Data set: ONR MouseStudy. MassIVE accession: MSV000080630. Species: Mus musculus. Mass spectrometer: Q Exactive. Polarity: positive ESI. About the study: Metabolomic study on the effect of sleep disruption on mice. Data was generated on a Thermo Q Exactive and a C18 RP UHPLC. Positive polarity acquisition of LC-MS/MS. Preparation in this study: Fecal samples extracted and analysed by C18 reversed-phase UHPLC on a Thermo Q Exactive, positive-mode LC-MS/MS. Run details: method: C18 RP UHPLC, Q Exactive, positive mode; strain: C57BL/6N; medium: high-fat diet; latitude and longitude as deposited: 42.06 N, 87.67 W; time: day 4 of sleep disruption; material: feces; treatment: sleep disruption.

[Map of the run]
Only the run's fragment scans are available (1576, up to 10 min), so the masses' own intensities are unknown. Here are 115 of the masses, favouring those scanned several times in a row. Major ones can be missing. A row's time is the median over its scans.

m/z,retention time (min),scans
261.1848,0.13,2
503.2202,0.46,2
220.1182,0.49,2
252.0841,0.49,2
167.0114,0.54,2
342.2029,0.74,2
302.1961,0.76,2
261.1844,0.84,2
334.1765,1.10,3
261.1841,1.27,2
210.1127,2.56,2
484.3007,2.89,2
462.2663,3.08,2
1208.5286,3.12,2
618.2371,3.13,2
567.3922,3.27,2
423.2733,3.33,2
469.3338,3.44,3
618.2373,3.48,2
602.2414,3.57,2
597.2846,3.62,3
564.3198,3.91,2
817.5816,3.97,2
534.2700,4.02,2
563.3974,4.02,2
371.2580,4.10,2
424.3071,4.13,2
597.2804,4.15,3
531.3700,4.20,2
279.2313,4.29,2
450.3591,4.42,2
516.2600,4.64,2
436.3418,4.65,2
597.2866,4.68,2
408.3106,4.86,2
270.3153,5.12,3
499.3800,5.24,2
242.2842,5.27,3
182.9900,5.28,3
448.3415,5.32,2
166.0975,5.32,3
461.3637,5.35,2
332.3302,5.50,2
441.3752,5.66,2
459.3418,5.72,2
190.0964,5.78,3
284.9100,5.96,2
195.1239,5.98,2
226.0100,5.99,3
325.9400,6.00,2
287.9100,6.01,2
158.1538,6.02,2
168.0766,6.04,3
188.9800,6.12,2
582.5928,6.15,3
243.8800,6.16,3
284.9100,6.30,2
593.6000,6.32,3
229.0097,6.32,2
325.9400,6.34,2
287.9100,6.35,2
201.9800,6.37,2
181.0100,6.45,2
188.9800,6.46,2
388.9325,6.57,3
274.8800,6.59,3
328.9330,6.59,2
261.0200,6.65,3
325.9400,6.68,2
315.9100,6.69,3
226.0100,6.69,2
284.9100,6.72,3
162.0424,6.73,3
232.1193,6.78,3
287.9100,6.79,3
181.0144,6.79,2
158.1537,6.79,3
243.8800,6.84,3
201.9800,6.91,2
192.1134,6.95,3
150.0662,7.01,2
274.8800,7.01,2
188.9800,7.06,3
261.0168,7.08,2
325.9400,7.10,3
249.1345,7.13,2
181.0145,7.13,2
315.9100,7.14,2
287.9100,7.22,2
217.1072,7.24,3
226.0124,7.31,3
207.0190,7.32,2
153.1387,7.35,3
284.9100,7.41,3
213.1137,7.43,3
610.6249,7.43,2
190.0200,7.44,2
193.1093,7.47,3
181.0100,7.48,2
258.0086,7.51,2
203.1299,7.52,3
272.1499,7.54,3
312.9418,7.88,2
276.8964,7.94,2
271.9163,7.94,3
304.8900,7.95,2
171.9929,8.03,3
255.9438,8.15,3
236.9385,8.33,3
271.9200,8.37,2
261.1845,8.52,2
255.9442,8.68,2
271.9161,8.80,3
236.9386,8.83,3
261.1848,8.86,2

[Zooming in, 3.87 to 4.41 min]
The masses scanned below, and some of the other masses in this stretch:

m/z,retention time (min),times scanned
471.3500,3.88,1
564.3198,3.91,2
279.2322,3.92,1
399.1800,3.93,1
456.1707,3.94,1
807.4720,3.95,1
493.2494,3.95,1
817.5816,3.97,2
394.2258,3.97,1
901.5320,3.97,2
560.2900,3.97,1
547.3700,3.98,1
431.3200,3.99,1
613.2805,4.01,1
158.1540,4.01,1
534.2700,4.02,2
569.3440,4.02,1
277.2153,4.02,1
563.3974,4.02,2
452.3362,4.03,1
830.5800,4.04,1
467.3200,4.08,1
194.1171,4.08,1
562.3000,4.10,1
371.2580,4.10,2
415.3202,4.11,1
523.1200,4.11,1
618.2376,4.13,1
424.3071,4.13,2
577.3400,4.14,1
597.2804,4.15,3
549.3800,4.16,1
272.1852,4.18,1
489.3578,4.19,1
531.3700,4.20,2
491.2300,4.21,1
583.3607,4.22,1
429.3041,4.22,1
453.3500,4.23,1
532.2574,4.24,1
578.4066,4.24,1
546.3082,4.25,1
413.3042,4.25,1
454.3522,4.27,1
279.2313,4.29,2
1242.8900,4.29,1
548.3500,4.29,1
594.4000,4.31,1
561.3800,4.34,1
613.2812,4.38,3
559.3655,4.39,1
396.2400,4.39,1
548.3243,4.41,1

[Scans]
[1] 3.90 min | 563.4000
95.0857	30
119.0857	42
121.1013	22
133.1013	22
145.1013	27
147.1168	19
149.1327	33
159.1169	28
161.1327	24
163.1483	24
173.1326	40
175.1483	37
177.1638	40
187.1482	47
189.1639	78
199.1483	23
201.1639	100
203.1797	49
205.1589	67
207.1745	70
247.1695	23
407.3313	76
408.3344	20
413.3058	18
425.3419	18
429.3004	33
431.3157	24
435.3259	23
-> Low-mass fragments fit 173.1326 C13H17+, 163.1483 C12H19+, 161.1327 C12H17+, 159.1169 C12H15+, 149.1327 C11H17+, 147.1168 C11H15+, 145.1013 C11H13+, 133.1013 C10H13+, 121.1013 C9H13+, 119.0857 C9H11+, 95.0857 C7H11+. Tentative formulas, best first: C39H51N2O+, score 0.23.

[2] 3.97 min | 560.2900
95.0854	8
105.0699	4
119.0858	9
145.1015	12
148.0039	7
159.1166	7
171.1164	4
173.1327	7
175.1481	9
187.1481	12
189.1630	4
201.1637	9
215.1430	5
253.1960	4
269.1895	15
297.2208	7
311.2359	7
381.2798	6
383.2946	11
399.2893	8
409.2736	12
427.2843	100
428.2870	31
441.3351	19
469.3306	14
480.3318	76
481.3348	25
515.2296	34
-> Mass differences fit SO3 to 480.3318. Low-mass fragments fit 173.1327 C13H17+, 159.1166 C12H15+, 145.1015 C11H13+, 119.0858 C9H11+, 95.0854 C7H11+.

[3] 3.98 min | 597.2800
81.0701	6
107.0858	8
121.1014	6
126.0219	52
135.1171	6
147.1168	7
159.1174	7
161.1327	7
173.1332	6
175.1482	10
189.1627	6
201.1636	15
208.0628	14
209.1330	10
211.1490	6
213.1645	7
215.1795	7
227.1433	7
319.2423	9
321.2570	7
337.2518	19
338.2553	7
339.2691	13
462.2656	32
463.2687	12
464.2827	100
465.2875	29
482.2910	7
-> Low-mass fragments fit 173.1332 C13H17+, 161.1327 C12H17+, 159.1174 C12H15+, 147.1168 C11H15+, 135.1171 C10H15+, 121.1014 C9H13+, 107.0858 C8H11+, 81.0701 C6H9+.

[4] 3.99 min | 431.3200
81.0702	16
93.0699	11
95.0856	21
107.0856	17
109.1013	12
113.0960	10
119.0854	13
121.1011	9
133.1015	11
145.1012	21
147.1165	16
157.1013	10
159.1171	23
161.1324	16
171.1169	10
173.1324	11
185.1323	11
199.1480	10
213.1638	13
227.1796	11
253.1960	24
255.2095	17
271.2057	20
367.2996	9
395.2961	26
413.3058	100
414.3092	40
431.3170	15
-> Low-mass fragments fit 173.1324 C13H17+, 171.1169 C13H15+, 161.1324 C12H17+, 159.1171 C12H15+, 157.1013 C12H13+, 147.1165 C11H15+, 145.1012 C11H13+, 133.1015 C10H13+, 121.1011 C9H13+, 119.0854 C9H11+, 109.1013 C8H13+, 107.0856 C8H11+, 95.0856 C7H11+, 93.0699 C7H9+, 81.0702 C6H9+.

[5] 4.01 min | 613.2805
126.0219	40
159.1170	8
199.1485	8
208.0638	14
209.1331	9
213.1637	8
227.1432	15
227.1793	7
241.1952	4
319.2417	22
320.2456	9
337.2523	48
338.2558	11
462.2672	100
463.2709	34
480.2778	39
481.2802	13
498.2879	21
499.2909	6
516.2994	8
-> Tentatively 3-Sulfocholyltaurine, CC(CCC(=O)NCCS(=O)(=O)O)C1CCC2C3C(O)CC4CC(OS(=O)(=O)O)CCC4(C)C3CC(O)C12C or a related isomer (C26H45NO10S2, [M+NH4]+). Estimated probability 0.52. Class: Steroids and steroid derivatives.
Ranked candidates for C26H45NO10S2 [M+NH4]+: 3-Sulfocholyltaurine, CC(CCC(=O)NCCS(=O)(=O)O)C1CCC2C3C(O)CC4CC(OS(=O)(=O)O)CCC4(C)C3CC(O)C12C: 28% | CC(CCC(=O)NCCS(=O)(=O)O)C1CCC2C3C(OS(=O)(=O)O)CC4CC(O)CCC4(C)C3CC(O)C12C: 14% | CC(CCC(=O)NCCS(=O)(=O)O)C1CCC2C3C(O)CC4CC(O)CCC4(C)C3CC(OS(=O)(=O)O)C12C (in silico): 3% | not listed: 55%
Peak assignments: m/z 126.0219 C2H8NO3S+ | m/z 159.1170 C12H15+ | m/z 199.1485 C15H19+ | m/z 208.0638 C7H14NO4S+ | m/z 209.1331 C16H17+ | m/z 213.1637 C16H21+ | m/z 227.1432 C16H19O+ | m/z 227.1793 C17H23+ | m/z 241.1952 C18H25+ | m/z 480.2778 C22H42NO10+ | m/z 516.2994 C26H46NO7S+ loss of H3NO3S

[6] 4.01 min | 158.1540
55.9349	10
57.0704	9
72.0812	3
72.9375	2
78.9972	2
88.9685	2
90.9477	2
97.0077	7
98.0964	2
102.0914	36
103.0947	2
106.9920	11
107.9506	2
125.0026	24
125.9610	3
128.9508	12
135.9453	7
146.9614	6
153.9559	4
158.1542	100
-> Ion C9H20NO+, likely [M+H]+ of C9H19NO; structure open.

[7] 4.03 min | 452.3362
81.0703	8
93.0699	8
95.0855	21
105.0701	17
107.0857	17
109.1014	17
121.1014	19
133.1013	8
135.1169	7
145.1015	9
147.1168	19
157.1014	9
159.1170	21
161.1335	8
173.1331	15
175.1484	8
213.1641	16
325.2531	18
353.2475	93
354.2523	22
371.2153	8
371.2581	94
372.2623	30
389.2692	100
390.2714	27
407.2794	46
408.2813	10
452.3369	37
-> Ion C26H46NO5+, likely [M+NH4]+ of C26H42O5; structure open. Estimated probability 0.85. Class: Steroids and steroid derivatives.
Peak assignments: m/z 81.0703 C6H9+ | m/z 93.0699 C7H9+ | m/z 95.0855 C7H11+ | m/z 105.0701 C8H9+ | m/z 107.0857 C8H11+ | m/z 109.1014 C8H13+ | m/z 121.1014 C9H13+ | m/z 133.1013 C10H13+ | m/z 135.1169 C10H15+ | m/z 145.1015 C11H13+ | m/z 147.1168 C11H15+ | m/z 157.1014 C12H13+ | m/z 159.1170 C12H15+ | m/z 161.1335 C12H17+ | m/z 173.1331 C13H17+ | m/z 175.1484 C13H19+ | m/z 213.1641 C16H21+ | m/z 325.2531 C23H33O+ | m/z 353.2475 C24H33O2+ | m/z 371.2581 C24H35O3+ | m/z 389.2692 C24H37O4+ | m/z 407.2794 C24H39O5+ loss of C2H7N | m/z 452.3369 C26H46NO5+ precursor

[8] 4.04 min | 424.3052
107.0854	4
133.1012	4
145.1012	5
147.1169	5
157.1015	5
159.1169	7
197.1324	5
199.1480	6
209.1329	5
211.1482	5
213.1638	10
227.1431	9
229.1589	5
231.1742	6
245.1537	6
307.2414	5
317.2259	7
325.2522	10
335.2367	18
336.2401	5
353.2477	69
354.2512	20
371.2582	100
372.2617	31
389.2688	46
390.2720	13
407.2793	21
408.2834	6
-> Likely 3-alpha-7-beta-12-keto, CC(CCC(=O)O)C1CCC2C3C(O)CC4CC(O)CCC4(C)C3CC(=O)C12C or a close isomer (C24H38O5, [M+NH4]+). Estimated probability 0.84. Class: Steroids and steroid derivatives.
Ranked candidates for C24H38O5 [M+NH4]+: 3-alpha-7-beta-12-keto, CC(CCC(=O)O)C1CCC2C3C(O)CC4CC(O)CCC4(C)C3CC(=O)C12C: 46% | CC(CCC(=O)O)C1CCC2C3C(=O)C(O)C4CC(O)CCC4(C)C3CCC12C: 5% | 3alpha,12beta-Dihydroxy-11-oxo-5beta-cholan-24-oic Acid, CC(CCC(=O)O)C1CCC2C3CCC4CC(O)CCC4(C)C3C(=O)C(O)C12C: 4% | CC(CCC(=O)O)C1CCC2C3OC(=O)CC4CC(O)CCC4(C)C3CCC12C: 3% | CC(CCC(=O)O)C1CC(=O)C2C3CCC4CC(O)CCC4(C)C3CC(O)C12C: 3% | not listed: 39%
Peak assignments: m/z 107.0854 C8H11+ | m/z 133.1012 C10H13+ | m/z 145.1012 C11H13+ | m/z 147.1169 C11H15+ | m/z 157.1015 C12H13+ | m/z 159.1169 C12H15+ | m/z 197.1324 C15H17+ | m/z 199.1480 C15H19+ | m/z 209.1329 C16H17+ | m/z 211.1482 C16H19+ | m/z 213.1638 C16H21+ | m/z 227.1431 C16H19O+ | m/z 229.1589 C16H21O+ | m/z 231.1742 C16H23O+ | m/z 307.2414 C23H31+ | m/z 325.2522 C23H33O+ | m/z 335.2367 C24H31O+ | m/z 353.2477 C24H33O2+ | m/z 371.2582 C24H35O3+ loss of 2 H2O + NH3 | m/z 389.2688 C24H37O4+ loss of H2O + NH3 | m/z 407.2793 C24H39O5+ loss of NH3

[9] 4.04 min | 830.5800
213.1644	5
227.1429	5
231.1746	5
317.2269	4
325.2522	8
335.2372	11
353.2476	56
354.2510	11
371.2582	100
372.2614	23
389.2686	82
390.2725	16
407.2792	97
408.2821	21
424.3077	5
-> Tentatively 3-alpha-7-beta-12-keto, CC(CCC(=O)O)C1CCC2C3C(O)CC4CC(O)CCC4(C)C3CC(=O)C12C or a related isomer (C24H38O5, [2M+NH4]+). Another ion of the same compound would help confirm this. Estimated probability 0.69.
Peak assignments: m/z 213.1644 C16H21+ | m/z 227.1429 C16H19O+ | m/z 231.1746 C16H23O+ | m/z 317.2269 C24H29+ | m/z 325.2522 C23H33O+ | m/z 335.2372 C24H31O+ | m/z 353.2476 C24H33O2+ | m/z 371.2582 C24H35O3+ | m/z 389.2686 C24H37O4+ | m/z 407.2792 C24H39O5+ | m/z 424.3077 C24H42NO5+

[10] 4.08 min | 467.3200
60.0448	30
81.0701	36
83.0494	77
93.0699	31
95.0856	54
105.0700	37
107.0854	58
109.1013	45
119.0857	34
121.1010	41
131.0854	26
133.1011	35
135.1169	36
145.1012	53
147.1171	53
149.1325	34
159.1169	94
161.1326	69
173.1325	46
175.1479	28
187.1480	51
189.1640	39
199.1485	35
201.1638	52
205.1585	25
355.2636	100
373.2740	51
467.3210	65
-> Low-mass fragments fit 173.1325 C13H17+, 161.1326 C12H17+, 159.1169 C12H15+, 149.1325 C11H17+, 147.1171 C11H15+, 145.1012 C11H13+, 135.1169 C10H15+, 133.1011 C10H13+, 131.0854 C10H11+, 121.1010 C9H13+, 119.0857 C9H11+, 109.1013 C8H13+, 107.0854 C8H11+, 105.0700 C8H9+, 95.0856 C7H11+, 93.0699 C7H9+, 83.0494 C5H7O+, 81.0701 C6H9+, 60.0448 C2H6NO+.

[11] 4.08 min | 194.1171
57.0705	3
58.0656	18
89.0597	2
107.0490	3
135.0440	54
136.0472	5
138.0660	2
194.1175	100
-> Ion C11H16NO2+, likely [M]+ of C11H16NO2; structure open. Estimated probability 0.87.
Ranked candidates for C11H16NO2 [M]+: (4-carboxyphenyl)methyl-trimethylazanium, C[N+](C)(C)Cc1ccc(C(=O)O)cc1: 57% | (3-carboxyphenyl)methyl-trimethylazanium, C[N+](C)(C)Cc1cccc(C(=O)O)c1: 6% | not listed: 37%
Peak assignments: m/z 57.0705 C4H9+ | m/z 58.0656 C3H8N+ | m/z 107.0490 C7H7O+ loss of C4H9NO | m/z 135.0440 C8H7O2+ loss of C3H9N | m/z 194.1175 C11H16NO2+ precursor

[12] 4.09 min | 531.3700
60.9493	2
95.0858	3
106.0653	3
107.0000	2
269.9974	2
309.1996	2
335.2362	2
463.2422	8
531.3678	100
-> Low-mass fragments fit 106.0653 C7H8N+, 95.0858 C7H11+.

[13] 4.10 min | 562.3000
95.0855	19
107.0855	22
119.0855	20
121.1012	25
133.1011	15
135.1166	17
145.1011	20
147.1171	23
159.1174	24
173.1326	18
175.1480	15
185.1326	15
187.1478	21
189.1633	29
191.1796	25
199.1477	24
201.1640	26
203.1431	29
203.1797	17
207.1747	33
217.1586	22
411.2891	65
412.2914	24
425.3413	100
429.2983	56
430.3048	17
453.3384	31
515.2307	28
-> Low-mass fragments fit 173.1326 C13H17+, 159.1174 C12H15+, 147.1171 C11H15+, 145.1011 C11H13+, 135.1166 C10H15+, 133.1011 C10H13+, 121.1012 C9H13+, 119.0855 C9H11+, 107.0855 C8H11+, 95.0855 C7H11+.

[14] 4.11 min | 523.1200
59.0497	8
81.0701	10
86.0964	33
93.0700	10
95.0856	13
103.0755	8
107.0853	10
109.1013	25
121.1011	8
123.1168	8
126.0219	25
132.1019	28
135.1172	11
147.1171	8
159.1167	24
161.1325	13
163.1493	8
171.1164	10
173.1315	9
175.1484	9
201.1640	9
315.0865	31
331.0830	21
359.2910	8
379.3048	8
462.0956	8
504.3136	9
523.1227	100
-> Low-mass fragments fit 171.1164 C13H15+, 161.1325 C12H17+, 159.1167 C12H15+, 147.1171 C11H15+, 135.1172 C10H15+, 123.1168 C9H15+, 121.1011 C9H13+, 109.1013 C8H13+, 107.0853 C8H11+, 103.0755 C5H11O2+, 95.0856 C7H11+, 93.0700 C7H9+, 86.0964 C5H12N+, 81.0701 C6H9+, 59.0497 C3H7O+. Tentative formulas, best first: C22H23N2O13+, score 0.47.

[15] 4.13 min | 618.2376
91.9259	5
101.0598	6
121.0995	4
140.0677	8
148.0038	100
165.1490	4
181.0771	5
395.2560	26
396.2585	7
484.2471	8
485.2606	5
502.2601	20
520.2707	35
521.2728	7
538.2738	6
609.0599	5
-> Tentatively 3-Sulfocholyltaurine, CC(CCC(=O)NCCS(=O)(=O)O)C1CCC2C3C(O)CC4CC(OS(=O)(=O)O)CCC4(C)C3CC(O)C12C or a related isomer (C26H45NO10S2, [M+Na]+). Estimated probability 0.51. Class: Steroids and steroid derivatives.
Ranked candidates for C26H45NO10S2 [M+Na]+: 3-Sulfocholyltaurine, CC(CCC(=O)NCCS(=O)(=O)O)C1CCC2C3C(O)CC4CC(OS(=O)(=O)O)CCC4(C)C3CC(O)C12C: 14% | CC(CCC(=O)NCCS(=O)(=O)O)C1CCC2C3C(OS(=O)(=O)O)CC4CC(O)CCC4(C)C3CC(O)C12C: 9% | CC(CCC(=O)NCCS(=O)(=O)O)C1CCC2C3C(OS(=O)(=O)O)C(O)C4CC(O)CCC4(C)C3CCC12C: 7% | not listed: 70%
Peak assignments: m/z 101.0598 C5H9O2+ | m/z 140.0677 C5H11NNaO2+ | m/z 520.2707 C26H43NNaO6S+ loss of H2O4S

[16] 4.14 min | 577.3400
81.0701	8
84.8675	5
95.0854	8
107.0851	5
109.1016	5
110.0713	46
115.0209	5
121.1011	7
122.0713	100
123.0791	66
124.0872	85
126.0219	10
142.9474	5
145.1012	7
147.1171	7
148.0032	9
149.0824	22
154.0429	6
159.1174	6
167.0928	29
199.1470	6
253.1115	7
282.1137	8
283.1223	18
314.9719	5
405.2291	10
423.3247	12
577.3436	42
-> Low-mass fragments fit 159.1174 C12H15+, 147.1171 C11H15+, 145.1012 C11H13+, 122.0713 C6H8N3+, 121.1011 C9H13+, 110.0713 C5H8N3+, 109.1016 C8H13+, 95.0854 C7H11+, 81.0701 C6H9+.

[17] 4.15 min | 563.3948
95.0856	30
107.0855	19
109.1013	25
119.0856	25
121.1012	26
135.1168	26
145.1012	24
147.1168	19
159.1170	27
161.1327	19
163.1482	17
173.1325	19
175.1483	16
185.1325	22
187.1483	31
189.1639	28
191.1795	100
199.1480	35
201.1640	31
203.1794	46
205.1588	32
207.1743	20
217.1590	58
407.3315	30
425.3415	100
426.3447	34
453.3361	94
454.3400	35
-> Ion C33H55O7+, likely [M+H]+ of C33H54O7; structure open. Estimated probability 0.85.
Peak assignments: m/z 95.0856 C7H11+ | m/z 107.0855 C8H11+ | m/z 109.1013 C8H13+ | m/z 119.0856 C9H11+ | m/z 121.1012 C9H13+ | m/z 135.1168 C10H15+ | m/z 145.1012 C11H13+ | m/z 147.1168 C11H15+ | m/z 159.1170 C12H15+ | m/z 161.1327 C12H17+ | m/z 163.1482 C12H19+ | m/z 173.1325 C13H17+ | m/z 175.1483 C13H19+ | m/z 185.1325 C14H17+ | m/z 187.1483 C14H19+ | m/z 189.1639 C14H21+ | m/z 191.1795 C14H23+ | m/z 199.1480 C15H19+ | m/z 201.1640 C15H21+ | m/z 203.1794 C15H23+ | m/z 205.1588 C14H21O+ | m/z 207.1743 C14H23O+ | m/z 217.1590 C15H21O+ | m/z 425.3415 C29H45O2+ | m/z 453.3361 C30H45O3+

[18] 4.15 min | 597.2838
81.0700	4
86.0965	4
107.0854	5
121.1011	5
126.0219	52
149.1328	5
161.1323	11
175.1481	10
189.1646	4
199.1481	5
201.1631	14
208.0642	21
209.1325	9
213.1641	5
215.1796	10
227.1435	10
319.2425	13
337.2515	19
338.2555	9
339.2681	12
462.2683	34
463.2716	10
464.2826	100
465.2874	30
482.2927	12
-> Tentatively Taurochenodeoxycholic acid 3-sulfate, CC(CCC(=O)NCCS(=O)(=O)O)C1CCC2C3C(O)CC4CC(OS(=O)(=O)O)CCC4(C)C3CCC12C or a related isomer (C26H45NO9S2, [M+NH4]+). Estimated probability 0.58.
Ranked candidates for C26H45NO9S2 [M+NH4]+: Taurochenodeoxycholic acid 3-sulfate, CC(CCC(=O)NCCS(=O)(=O)O)C1CCC2C3C(O)CC4CC(OS(=O)(=O)O)CCC4(C)C3CCC12C: 18% | Taurochenodeoxycholic acid 7-sulfate, CC(CCC(=O)NCCS(=O)(=O)O)C1CCC2C3C(OS(=O)(=O)O)CC4CC(O)CCC4(C)C3CCC12C: 4% | not listed: 78%
Peak assignments: m/z 81.0700 C6H9+ | m/z 86.0965 C5H12N+ | m/z 107.0854 C8H11+ | m/z 121.1011 C9H13+ | m/z 126.0219 C2H8NO3S+ | m/z 149.1328 C11H17+ | m/z 161.1323 C12H17+ | m/z 175.1481 C13H19+ | m/z 189.1646 C14H21+ | m/z 199.1481 C15H19+ | m/z 201.1631 C15H21+ | m/z 208.0642 C7H14NO4S+ | m/z 213.1641 C16H21+ | m/z 215.1796 C16H23+ | m/z 227.1435 C16H19O+ | m/z 339.2681 C24H35O+

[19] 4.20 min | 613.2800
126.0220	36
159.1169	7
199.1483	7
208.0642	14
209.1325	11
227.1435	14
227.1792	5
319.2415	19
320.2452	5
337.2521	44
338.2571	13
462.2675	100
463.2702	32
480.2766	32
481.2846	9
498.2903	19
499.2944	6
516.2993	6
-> Tentatively 3-Sulfocholyltaurine, CC(CCC(=O)NCCS(=O)(=O)O)C1CCC2C3C(O)CC4CC(OS(=O)(=O)O)CCC4(C)C3CC(O)C12C or a related isomer (C26H45NO10S2, [M+NH4]+). Estimated probability 0.52. Class: Steroids and steroid derivatives.
Ranked candidates for C26H45NO10S2 [M+NH4]+: 3-Sulfocholyltaurine, CC(CCC(=O)NCCS(=O)(=O)O)C1CCC2C3C(O)CC4CC(OS(=O)(=O)O)CCC4(C)C3CC(O)C12C: 28% | CC(CCC(=O)NCCS(=O)(=O)O)C1CCC2C3C(OS(=O)(=O)O)CC4CC(O)CCC4(C)C3CC(O)C12C: 14% | CC(CCC(=O)NCCS(=O)(=O)O)C1CCC2C3C(O)CC4CC(O)CCC4(C)C3CC(OS(=O)(=O)O)C12C (in silico): 3% | not listed: 55%
Peak assignments: m/z 126.0220 C2H8NO3S+ | m/z 159.1169 C12H15+ | m/z 199.1483 C15H19+ | m/z 208.0642 C7H14NO4S+ | m/z 227.1435 C16H19O+ | m/z 227.1792 C17H23+ | m/z 462.2675 C22H40NO9+ | m/z 481.2846 C23H45O8S+ | m/z 498.2903 C23H48NO6S2+ | m/z 516.2993 C26H46NO7S+ loss of H3NO3S

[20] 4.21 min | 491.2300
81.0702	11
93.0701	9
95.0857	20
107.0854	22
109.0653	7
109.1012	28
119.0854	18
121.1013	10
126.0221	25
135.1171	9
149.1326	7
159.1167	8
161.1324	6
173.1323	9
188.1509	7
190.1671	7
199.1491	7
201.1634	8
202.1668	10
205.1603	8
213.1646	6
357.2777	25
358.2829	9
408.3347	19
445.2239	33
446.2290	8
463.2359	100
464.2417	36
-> Mass differences fit CO to 463.2359, CH2O2 to 445.2239. Low-mass fragments fit 173.1323 C13H17+, 161.1324 C12H17+, 159.1167 C12H15+, 149.1326 C11H17+, 135.1171 C10H15+, 121.1013 C9H13+, 119.0854 C9H11+, 109.1012 C8H13+, 109.0653 C7H9O+, 107.0854 C8H11+, 95.0857 C7H11+, 93.0701 C7H9+, 81.0702 C6H9+.

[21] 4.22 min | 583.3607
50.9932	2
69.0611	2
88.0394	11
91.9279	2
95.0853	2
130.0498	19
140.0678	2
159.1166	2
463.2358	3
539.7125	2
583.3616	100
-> Ion formula probably C33H52NaO7+. Another ion of the same compound would help confirm this.

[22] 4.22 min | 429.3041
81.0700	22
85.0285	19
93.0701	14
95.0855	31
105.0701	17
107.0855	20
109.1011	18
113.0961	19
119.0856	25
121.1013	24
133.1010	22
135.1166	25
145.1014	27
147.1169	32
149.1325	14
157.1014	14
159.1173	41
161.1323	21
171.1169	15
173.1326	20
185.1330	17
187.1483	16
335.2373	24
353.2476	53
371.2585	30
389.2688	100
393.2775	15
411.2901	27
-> Low-mass fragments fit 173.1326 C13H17+, 171.1169 C13H15+, 161.1323 C12H17+, 159.1173 C12H15+, 157.1014 C12H13+, 149.1325 C11H17+, 147.1169 C11H15+, 145.1014 C11H13+, 135.1166 C10H15+, 133.1010 C10H13+, 121.1013 C9H13+, 119.0856 C9H11+, 109.1011 C8H13+, 107.0855 C8H11+, 105.0701 C8H9+, 95.0855 C7H11+, 93.0701 C7H9+, 85.0285 C4H5O2+, 81.0700 C6H9+.

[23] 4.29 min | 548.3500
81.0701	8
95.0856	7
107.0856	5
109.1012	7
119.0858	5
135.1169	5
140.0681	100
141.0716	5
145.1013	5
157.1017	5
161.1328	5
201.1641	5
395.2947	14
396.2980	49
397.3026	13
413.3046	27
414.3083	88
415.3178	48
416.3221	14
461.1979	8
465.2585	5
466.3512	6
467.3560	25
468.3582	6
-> Low-mass fragments fit 135.1169 C10H15+, 119.0858 C9H11+, 109.1012 C8H13+, 95.0856 C7H11+, 81.0701 C6H9+.

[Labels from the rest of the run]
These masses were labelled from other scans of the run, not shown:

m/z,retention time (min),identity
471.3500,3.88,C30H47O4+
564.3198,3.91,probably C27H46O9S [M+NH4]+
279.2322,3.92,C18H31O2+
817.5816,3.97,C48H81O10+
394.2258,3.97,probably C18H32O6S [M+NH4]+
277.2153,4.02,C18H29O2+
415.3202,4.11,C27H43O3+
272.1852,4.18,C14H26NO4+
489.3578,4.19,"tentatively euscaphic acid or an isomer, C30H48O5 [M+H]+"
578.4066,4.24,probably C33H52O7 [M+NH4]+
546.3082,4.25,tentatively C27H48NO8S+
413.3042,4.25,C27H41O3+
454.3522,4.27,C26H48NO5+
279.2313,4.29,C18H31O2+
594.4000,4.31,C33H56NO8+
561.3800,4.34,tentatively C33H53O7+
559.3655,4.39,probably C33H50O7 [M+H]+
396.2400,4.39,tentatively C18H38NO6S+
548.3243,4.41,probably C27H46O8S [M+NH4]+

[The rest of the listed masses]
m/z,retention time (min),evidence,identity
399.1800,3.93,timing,probably [M+Na]+ of the molecule that gives 394.2258 (C18H32O6S)
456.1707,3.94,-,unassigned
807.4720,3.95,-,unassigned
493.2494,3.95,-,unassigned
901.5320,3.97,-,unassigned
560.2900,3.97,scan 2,unassigned
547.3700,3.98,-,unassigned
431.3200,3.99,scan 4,unassigned
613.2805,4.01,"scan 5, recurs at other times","tentatively 3-Sulfocholyltaurine or an isomer, C26H45NO10S2 [M+NH4]+ (perhaps background, or a peak's tail)"
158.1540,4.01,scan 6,probably C9H19NO [M+H]+
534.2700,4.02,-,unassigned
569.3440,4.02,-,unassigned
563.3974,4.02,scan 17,probably C33H54O7 [M+H]+
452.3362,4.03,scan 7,probably C26H42O5 [M+NH4]+
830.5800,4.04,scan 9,"tentatively 3-alpha-7-beta-12-keto or an isomer, C24H38O5 [2M+NH4]+"
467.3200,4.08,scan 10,unassigned
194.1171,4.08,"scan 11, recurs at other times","probably C11H16NO2 [M]+ (perhaps background, or a peak's tail)"
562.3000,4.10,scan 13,unassigned
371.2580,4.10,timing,probably [M+H-2H2O]+ of the molecule that gives 830.5800 (tentatively 3-alpha-7-beta-12-keto or an isomer)
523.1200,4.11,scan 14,unassigned
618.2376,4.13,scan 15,"tentatively 3-Sulfocholyltaurine or an isomer, C26H45NO10S2 [M+Na]+"
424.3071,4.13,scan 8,"likely 3-alpha-7-beta-12-keto or an isomer, C24H38O5 [M+NH4]+"
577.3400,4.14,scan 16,unassigned
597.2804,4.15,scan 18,"tentatively Taurochenodeoxycholic acid 3-sulfate or an isomer, C26H45NO9S2 [M+NH4]+"
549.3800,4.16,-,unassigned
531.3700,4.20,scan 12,unassigned
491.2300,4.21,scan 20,unassigned
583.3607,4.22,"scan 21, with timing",probably [M+Na]+ of the molecule that gives 578.4066 (C33H52O7)
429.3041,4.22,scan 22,unassigned
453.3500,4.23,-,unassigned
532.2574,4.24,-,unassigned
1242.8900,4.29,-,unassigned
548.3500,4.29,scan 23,unassigned
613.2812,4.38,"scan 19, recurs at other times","tentatively 3-Sulfocholyltaurine or an isomer, C26H45NO10S2 [M+NH4]+ (perhaps background, or a peak's tail)"

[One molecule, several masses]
- At 3.97 min, 2 masses probably come from one molecule, C18H32O6S: 394.2258 [M+NH4]+ and 399.1800 [M+Na]+.
- At 4.04 min, 2 masses probably come from one molecule, tentatively 3-alpha-7-beta-12-keto or an isomer (C24H38O5): 830.5800 [2M+NH4]+ and 371.2580 [M+H-2H2O]+.
- At 4.24 min, 2 masses probably come from one molecule, C33H52O7: 578.4066 [M+NH4]+ and 583.3607 [M+Na]+.